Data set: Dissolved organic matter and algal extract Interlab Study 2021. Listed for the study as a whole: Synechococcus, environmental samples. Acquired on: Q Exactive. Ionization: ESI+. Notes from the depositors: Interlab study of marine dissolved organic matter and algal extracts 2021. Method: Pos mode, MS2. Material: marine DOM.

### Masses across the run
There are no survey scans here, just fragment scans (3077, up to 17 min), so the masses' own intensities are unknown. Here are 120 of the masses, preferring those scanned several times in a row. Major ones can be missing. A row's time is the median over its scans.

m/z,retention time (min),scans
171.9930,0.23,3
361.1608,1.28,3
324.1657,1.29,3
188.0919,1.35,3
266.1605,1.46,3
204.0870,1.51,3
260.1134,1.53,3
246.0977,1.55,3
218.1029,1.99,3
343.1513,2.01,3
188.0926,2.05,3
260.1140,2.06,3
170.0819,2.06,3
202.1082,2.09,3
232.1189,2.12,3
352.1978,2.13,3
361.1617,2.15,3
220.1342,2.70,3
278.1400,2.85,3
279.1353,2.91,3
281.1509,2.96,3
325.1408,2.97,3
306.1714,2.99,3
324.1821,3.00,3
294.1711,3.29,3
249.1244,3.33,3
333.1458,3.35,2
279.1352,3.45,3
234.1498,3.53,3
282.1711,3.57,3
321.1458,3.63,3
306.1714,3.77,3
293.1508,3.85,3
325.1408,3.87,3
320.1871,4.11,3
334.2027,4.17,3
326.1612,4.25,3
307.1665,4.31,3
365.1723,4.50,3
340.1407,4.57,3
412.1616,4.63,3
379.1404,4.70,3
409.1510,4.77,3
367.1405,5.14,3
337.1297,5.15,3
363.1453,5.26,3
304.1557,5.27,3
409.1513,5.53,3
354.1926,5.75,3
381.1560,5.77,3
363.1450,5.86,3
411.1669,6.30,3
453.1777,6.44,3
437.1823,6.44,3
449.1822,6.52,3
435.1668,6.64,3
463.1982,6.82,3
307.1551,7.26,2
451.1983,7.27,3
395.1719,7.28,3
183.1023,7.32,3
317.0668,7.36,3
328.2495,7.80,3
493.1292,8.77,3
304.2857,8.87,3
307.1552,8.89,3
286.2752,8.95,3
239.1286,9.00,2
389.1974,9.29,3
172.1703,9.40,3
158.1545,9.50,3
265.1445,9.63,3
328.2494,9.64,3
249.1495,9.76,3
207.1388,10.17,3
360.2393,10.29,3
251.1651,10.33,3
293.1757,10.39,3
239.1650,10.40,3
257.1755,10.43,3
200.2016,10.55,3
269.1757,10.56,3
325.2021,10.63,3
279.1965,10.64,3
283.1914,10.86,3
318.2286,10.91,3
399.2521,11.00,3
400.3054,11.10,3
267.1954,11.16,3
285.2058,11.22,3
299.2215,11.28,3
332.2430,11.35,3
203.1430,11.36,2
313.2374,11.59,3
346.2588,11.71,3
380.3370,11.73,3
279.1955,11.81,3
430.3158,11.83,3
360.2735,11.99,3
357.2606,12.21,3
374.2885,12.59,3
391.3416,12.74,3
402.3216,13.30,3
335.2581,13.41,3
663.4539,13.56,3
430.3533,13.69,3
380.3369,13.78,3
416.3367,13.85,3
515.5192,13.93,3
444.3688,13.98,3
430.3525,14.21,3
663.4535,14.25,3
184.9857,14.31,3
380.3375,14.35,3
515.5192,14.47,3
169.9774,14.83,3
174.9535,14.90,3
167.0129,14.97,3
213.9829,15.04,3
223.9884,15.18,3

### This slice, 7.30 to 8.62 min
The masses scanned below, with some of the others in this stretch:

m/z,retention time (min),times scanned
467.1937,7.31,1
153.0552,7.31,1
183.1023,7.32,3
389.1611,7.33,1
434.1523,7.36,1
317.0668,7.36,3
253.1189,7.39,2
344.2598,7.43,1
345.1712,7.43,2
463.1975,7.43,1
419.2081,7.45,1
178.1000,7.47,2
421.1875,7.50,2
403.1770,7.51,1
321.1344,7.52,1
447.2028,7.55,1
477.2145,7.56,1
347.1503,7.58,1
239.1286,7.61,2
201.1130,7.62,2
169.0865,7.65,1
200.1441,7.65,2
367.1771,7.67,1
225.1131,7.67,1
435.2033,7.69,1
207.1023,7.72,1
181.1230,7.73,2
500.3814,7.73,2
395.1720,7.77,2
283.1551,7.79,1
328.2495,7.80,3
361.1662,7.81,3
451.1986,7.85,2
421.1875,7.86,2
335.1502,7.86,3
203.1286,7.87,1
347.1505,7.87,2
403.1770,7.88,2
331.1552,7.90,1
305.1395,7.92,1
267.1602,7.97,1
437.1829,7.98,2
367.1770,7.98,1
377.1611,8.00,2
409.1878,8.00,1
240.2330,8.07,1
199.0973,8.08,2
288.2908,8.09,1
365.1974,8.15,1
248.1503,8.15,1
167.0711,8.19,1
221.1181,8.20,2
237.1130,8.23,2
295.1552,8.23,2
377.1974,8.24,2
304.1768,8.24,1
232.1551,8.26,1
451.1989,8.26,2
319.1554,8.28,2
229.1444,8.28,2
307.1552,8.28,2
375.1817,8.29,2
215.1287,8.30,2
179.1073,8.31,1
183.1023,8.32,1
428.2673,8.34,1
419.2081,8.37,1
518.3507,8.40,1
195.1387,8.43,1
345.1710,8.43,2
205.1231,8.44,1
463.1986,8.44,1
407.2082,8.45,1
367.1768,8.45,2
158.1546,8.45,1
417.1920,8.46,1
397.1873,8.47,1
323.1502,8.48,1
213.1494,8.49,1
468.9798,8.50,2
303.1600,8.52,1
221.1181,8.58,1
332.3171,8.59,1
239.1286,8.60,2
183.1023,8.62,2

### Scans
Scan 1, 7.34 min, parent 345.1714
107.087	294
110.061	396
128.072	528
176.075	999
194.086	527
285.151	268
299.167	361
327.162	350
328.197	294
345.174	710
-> Neutral losses: H2O to 327.162, CH2O2 to 299.167, C2H4O2 to 285.151. Fragments: 327.162 C20H23O4+, 299.167 C19H23O3+, 107.087 C8H11+. The ion is C20H25O5+.

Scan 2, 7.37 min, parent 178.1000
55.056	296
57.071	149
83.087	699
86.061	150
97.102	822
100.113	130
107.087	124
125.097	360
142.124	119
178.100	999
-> Neutral losses: HCl to 142.124. Fragments: 97.102 C7H13+, 83.087 C6H11+. Ion C8H17ClNO+, likely [M+H]+ of C8H16ClNO; structure open.
Structure candidates for C8H16ClNO [M+H]+, most likely first: 8-chlorooctanamide, NC(=O)CCCCCCCCl: 34%; 3-chlorooctanamide, CCCCCC(Cl)CC(N)=O: 6%; none of these: 60%

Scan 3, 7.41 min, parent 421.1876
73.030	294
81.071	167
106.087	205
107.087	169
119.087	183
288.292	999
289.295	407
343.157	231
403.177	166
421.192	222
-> Ion C22H29O8+, likely [M+H]+ of C22H28O8; structure open.

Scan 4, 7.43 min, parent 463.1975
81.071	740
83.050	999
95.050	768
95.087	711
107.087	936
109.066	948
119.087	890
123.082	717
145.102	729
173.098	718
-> Fragment formulas: 119.087 C9H11+, 109.066 C7H9O+, 107.087 C8H11+, 83.050 C5H7O+. Ion C24H31O9+, likely [M+H]+ of C24H30O9; structure open.

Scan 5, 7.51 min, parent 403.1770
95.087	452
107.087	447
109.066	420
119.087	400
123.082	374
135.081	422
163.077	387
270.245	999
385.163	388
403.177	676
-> Ion C22H27O7+, likely [M+H]+ of C22H26O7; structure open.
Structure candidates for C22H26O7 [M+H]+, most likely first: C=C(C)C1CCC2=CC(OC2=O)C(C(=C)C)C(=O)C(OC(C)=O)=C(C)C(=O)C1O: 6%; CC(=O)OC1C2(C(C)C)OC2C2OC23C2(C)CCC4=C(COC4=O)C2C2CC13O2: 6%; C=C(C)C1CCC2=CC(OC2=O)C(C(=C)C)C(=O)C2OC2(C)C(=O)C1OC(C)=O: 4%; none of these: 84%

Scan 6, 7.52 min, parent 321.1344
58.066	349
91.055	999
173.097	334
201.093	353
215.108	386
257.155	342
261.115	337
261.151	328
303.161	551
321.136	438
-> Neutral losses: C2H4O2 to 261.115. Ion C17H21O6+, likely [M+H]+ of C17H20O6; structure open.
Structure candidates for C17H20O6 [M+H]+, most likely first: Oidiolactone A, COC1OC(=O)C=C2C3(C)CCCC4(C)C(=O)OC(C43)C3OC213: 14%; Oidiolactone I, COC(=O)C=C1C2(C)CCCC3(C)C(=O)OC(C32)C2OC12C=O: 4%; none of these: 82%

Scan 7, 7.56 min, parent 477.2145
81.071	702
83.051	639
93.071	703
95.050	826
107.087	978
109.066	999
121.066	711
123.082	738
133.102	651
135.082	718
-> Assigned product ions: 109.066 C7H9O+, 107.087 C8H11+. Ion C25H33O9+, likely [M+H]+ of C25H32O9; structure open.

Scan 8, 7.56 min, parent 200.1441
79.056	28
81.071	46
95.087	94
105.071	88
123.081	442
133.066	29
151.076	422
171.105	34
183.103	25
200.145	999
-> The ion is C14H18N+.

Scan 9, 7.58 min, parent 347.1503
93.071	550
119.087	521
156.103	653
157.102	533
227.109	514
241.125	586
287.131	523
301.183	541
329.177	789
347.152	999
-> Neutral losses: C2H4O2 to 287.131. Fragment formulas: 287.131 C17H19O4+, 241.125 C16H17O2+, 157.102 C12H13+, 93.071 C7H9+. Ion C19H23O6+, likely [M+H]+ of C19H22O6; structure open.

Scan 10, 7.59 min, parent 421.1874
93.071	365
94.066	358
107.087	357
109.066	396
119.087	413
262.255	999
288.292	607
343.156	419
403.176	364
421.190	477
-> Ion C22H29O8+, likely [M+H]+ of C22H28O8; structure open.

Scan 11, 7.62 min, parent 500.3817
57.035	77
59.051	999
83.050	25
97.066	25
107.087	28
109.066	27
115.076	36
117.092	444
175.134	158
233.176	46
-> [M+NH4]+ of C24H50O9; best candidate, uncertain: PPG (8), CC(O)COC(C)COC(C)COC(C)COC(C)COC(C)COC(C)COC(C)CO. Likely class: Organooxygen compounds.
Structure candidates for C24H50O9 [M+NH4]+, most likely first: PPG (8), CC(O)COC(C)COC(C)COC(C)COC(C)COC(C)COC(C)COC(C)CO: 70%; CC(O)COC(C)COC(C)COC(C)COCC(C)OCC(C)OCC(C)OCC(C)O: 6%; none of these: 24%

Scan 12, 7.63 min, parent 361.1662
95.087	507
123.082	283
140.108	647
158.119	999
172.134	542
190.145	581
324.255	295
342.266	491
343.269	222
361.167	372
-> Ion C20H25O6+, likely [M+H]+ of C20H24O6; structure open.

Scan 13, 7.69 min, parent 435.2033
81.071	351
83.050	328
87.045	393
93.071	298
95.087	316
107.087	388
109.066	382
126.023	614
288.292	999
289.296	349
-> Assigned ions: 109.066 C7H9O+, 107.087 C8H11+, 87.045 C4H7O2+. Ion C23H31O8+, likely [M+H]+ of C23H30O8; structure open.

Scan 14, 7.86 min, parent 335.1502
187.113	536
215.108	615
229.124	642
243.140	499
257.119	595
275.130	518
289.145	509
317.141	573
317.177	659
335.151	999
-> Neutral losses: H2O to 317.141, CH2O2 to 289.145, C2H4O2 to 275.130. Peaks explained: 229.124 C15H17O2+, 215.108 C14H15O2+. The ion is C18H23O6+.

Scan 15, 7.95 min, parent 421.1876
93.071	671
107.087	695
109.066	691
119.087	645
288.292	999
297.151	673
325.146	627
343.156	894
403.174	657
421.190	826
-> Assigned ions: 343.156 C20H23O5+, 109.066 C7H9O+, 107.087 C8H11+. Ion C22H29O8+, likely [M+H]+ of C22H28O8; structure open.

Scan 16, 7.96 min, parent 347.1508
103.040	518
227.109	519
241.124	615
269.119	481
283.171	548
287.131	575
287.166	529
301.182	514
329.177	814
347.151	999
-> Neutral losses: C2H4O2 to 287.131. The ion is C19H23O6+.

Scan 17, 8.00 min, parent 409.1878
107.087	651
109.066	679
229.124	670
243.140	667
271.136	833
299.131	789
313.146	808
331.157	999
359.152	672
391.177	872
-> Reads as calcium adduct ion (CaC17H36NO5Cl+).

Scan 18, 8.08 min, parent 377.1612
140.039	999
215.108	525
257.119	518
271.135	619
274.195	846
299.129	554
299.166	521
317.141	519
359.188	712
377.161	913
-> Neutral losses: C2H4O2 to 317.141, C6H10O5 to 215.108. Peaks explained: 299.129 C18H19O4+, 271.135 C17H19O3+, 215.108 C14H15O2+. The ion is C20H25O7+.

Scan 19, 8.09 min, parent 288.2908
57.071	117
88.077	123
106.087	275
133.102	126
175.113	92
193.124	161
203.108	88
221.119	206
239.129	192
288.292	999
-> Peaks explained: 106.087 C4H12NO2+, 88.077 C4H10NO+. The ion is C17H38NO2+.

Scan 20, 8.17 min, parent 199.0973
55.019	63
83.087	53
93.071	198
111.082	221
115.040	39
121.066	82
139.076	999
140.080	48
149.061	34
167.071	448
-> Neutral losses: CH4O to 167.071, C2H4O2 to 139.076. Ion C10H15O4+, likely [M+H]+ of C10H14O4; structure open.

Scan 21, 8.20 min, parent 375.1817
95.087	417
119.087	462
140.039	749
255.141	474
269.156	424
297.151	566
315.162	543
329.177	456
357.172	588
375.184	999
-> Neutral losses: H2O to 357.172, CH2O2 to 329.177, C2H4O2 to 315.162. Fragment formulas: 357.172 C21H25O5+, 329.177 C20H25O4+, 315.162 C19H23O4+, 297.151 C19H21O3+, 255.141 C17H19O2+, 119.087 C9H11+. Ion C21H27O6+, likely [M+H]+ of C21H26O6; structure open.

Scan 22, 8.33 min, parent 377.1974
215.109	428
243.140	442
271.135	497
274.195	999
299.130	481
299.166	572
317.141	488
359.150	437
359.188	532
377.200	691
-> Ion C21H29O6+, likely [M+H]+ of C21H28O6; structure open.

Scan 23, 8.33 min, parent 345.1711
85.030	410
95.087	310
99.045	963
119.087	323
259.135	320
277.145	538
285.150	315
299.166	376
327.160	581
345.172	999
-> The ion is C20H25O5+.

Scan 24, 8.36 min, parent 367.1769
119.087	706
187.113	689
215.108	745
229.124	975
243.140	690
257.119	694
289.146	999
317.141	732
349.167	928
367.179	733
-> The ion is C19H27O7+.

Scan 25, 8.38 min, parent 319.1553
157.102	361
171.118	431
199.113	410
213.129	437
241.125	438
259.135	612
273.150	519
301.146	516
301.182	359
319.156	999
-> The ion is C18H23O5+.

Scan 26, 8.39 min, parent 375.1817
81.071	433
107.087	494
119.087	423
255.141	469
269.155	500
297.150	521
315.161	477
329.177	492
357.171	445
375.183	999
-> The ion is C21H27O6+.

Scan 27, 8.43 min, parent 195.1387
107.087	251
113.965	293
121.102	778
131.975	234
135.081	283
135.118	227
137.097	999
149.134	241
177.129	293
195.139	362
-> The ion is C12H19O2+.

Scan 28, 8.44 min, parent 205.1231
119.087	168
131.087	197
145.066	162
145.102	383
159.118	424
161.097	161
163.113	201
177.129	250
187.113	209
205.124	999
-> Assigned ions: 187.113 C13H15O+, 177.129 C12H17O+, 163.113 C11H15O+, 159.118 C12H15+. The ion is C13H17O2+.

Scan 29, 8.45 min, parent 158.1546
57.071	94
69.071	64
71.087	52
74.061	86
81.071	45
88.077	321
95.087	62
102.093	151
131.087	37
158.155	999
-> Peaks explained: 102.093 C5H12NO+, 95.087 C7H11+, 88.077 C4H10NO+, 74.061 C3H8NO+, 69.071 C5H9+, 57.071 C4H9+. The ion is C9H20NO+.

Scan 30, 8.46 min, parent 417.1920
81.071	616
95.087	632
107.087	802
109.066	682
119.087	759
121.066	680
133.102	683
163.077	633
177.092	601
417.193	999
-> The ion is C23H29O7+.

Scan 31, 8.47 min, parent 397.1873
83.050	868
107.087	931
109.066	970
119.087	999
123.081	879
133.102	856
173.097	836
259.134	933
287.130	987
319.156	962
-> Assigned ions: 319.156 C18H23O5+, 287.130 C17H19O4+, 259.134 C16H19O3+, 119.087 C9H11+, 109.066 C7H9O+, 107.087 C8H11+. Ion C20H29O8+, likely [M+H]+ of C20H28O8; structure open.

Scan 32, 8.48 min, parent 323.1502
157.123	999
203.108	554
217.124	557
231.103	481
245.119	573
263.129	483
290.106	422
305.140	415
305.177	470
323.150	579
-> Ion C17H23O6+, likely [M+H]+ of C17H22O6; structure open.

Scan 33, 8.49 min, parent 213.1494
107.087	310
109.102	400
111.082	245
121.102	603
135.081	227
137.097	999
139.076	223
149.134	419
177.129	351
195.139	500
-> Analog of 5-Dodecanolide (CCCCCCCC1CCCC(=O)O1); mass difference +13.9793, +O -H2. So [M+H]+ of C12H20O3. The formula is firmer than the structure.

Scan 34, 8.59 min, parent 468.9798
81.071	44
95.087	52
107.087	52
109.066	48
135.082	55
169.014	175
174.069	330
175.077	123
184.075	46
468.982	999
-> Low-mass fragments fit 109.066 C7H9O+, 107.087 C8H11+, 95.087 C7H11+, 81.071 C6H9+.

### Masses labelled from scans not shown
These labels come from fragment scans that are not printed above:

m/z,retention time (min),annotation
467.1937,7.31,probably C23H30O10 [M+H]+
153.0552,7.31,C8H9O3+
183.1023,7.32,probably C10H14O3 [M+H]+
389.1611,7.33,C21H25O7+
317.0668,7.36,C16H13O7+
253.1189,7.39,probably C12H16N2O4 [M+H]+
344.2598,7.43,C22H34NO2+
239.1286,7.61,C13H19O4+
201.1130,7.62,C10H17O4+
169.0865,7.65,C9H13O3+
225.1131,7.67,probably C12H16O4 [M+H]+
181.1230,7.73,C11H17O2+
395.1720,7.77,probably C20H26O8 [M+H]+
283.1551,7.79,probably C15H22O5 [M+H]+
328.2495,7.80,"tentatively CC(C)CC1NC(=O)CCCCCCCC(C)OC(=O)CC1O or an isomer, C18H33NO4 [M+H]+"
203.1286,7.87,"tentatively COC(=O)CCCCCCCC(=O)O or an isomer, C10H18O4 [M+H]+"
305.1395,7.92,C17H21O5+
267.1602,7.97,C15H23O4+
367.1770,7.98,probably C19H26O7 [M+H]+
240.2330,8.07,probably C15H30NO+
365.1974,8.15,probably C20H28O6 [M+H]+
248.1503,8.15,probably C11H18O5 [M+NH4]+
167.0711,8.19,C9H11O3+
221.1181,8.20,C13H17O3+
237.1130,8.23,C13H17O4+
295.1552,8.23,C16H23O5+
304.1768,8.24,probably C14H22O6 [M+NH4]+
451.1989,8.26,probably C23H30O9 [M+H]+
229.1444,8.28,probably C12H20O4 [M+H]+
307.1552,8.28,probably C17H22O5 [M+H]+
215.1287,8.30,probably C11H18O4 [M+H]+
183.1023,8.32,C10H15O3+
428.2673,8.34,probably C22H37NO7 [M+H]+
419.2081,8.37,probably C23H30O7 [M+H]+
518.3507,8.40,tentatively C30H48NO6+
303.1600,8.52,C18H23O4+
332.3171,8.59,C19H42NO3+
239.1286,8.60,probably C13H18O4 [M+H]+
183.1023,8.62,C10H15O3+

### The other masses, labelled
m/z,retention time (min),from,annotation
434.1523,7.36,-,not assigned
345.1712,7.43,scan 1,C20H25O5+
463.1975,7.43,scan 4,probably C24H30O9 [M+H]+
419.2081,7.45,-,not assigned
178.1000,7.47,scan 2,probably C8H16ClNO [M+H]+
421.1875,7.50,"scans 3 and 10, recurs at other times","probably C22H28O8 [M+H]+ (perhaps background, or a peak's tail)"
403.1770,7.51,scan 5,probably C22H26O7 [M+H]+
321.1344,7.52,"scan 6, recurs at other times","probably C17H20O6 [M+H]+ (perhaps background, or a peak's tail)"
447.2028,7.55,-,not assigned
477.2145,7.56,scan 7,probably C25H32O9 [M+H]+
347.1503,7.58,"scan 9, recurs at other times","probably C19H22O6 [M+H]+ (perhaps background, or a peak's tail)"
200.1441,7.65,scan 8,probably C14H18N+
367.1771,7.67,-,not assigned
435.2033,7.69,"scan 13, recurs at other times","probably C23H30O8 [M+H]+ (perhaps background, or a peak's tail)"
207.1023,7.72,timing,probably [M+H-H2O]+ of the molecule that gives 225.1131 (C12H16O4)
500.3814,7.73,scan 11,"tentatively PPG (8), C24H50O9 [M+NH4]+, usually a lab contaminant"
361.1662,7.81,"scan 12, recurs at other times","probably C20H24O6 [M+H]+ (perhaps background, or a peak's tail)"
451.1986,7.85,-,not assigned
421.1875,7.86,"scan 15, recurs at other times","probably C22H28O8 [M+H]+ (perhaps background, or a peak's tail)"
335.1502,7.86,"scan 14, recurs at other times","C18H23O6+ (perhaps background, or a peak's tail)"
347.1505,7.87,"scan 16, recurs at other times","C19H23O6+ (perhaps background, or a peak's tail)"
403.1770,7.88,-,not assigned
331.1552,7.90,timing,probably [M+H-2H2O]+ of the molecule that gives 367.1770 (C19H26O7)
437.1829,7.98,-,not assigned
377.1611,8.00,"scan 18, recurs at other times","C20H25O7+ (perhaps background, or a peak's tail)"
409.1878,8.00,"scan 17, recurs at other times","probably a calcium adduct ion (perhaps background, or a peak's tail)"
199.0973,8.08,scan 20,probably C10H14O4 [M+H]+
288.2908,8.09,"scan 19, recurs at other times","probably C17H38NO2+ (perhaps background, or a peak's tail)"
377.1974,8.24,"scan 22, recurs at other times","probably C21H28O6 [M+H]+ (perhaps background, or a peak's tail)"
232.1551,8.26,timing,probably [M+NH4]+ of the molecule that gives 215.1287 (C11H18O4)
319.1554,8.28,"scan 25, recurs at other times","C18H23O5+ (perhaps background, or a peak's tail)"
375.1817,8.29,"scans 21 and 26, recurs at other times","probably C21H26O6 [M+H]+ (perhaps background, or a peak's tail)"
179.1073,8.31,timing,probably [M+H-2H2O]+ of the molecule that gives 215.1287 (C11H18O4)
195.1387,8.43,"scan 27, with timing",probably [M+H-H2O]+ of the molecule that gives 213.1494 (C12H20O3)
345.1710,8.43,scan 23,C20H25O5+
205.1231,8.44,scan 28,C13H17O2+
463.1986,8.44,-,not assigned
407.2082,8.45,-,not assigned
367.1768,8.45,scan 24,C19H27O7+
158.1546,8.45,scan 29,C9H20NO+
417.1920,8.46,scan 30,C23H29O7+
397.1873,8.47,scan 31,probably C20H28O8 [M+H]+
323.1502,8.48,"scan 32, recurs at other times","probably C17H22O6 [M+H]+ (perhaps background, or a peak's tail)"
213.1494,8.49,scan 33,probably C12H20O3 [M+H]+
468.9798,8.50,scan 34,not assigned
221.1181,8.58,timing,probably [M+H-H2O]+ of the molecule that gives 239.1286 (C13H18O4)

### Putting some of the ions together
- At 7.67 min, 2 masses probably come from one molecule, C12H16O4: 225.1131 [M+H]+ and 207.1023 [M+H-H2O]+.
- At 7.98 min, 2 masses probably come from one molecule, C19H26O7: 367.1770 [M+H]+ and 331.1552 [M+H-2H2O]+.
- At 8.30 min, 3 masses probably come from one molecule, C11H18O4: 215.1287 [M+H]+, 232.1551 [M+NH4]+ and 179.1073 [M+H-2H2O]+.
- At 8.49 min, 2 masses probably come from one molecule, C12H20O3: 213.1494 [M+H]+ and 195.1387 [M+H-H2O]+.
- At 8.60 min, 2 masses probably come from one molecule, C13H18O4: 239.1286 [M+H]+ and 221.1181 [M+H-H2O]+.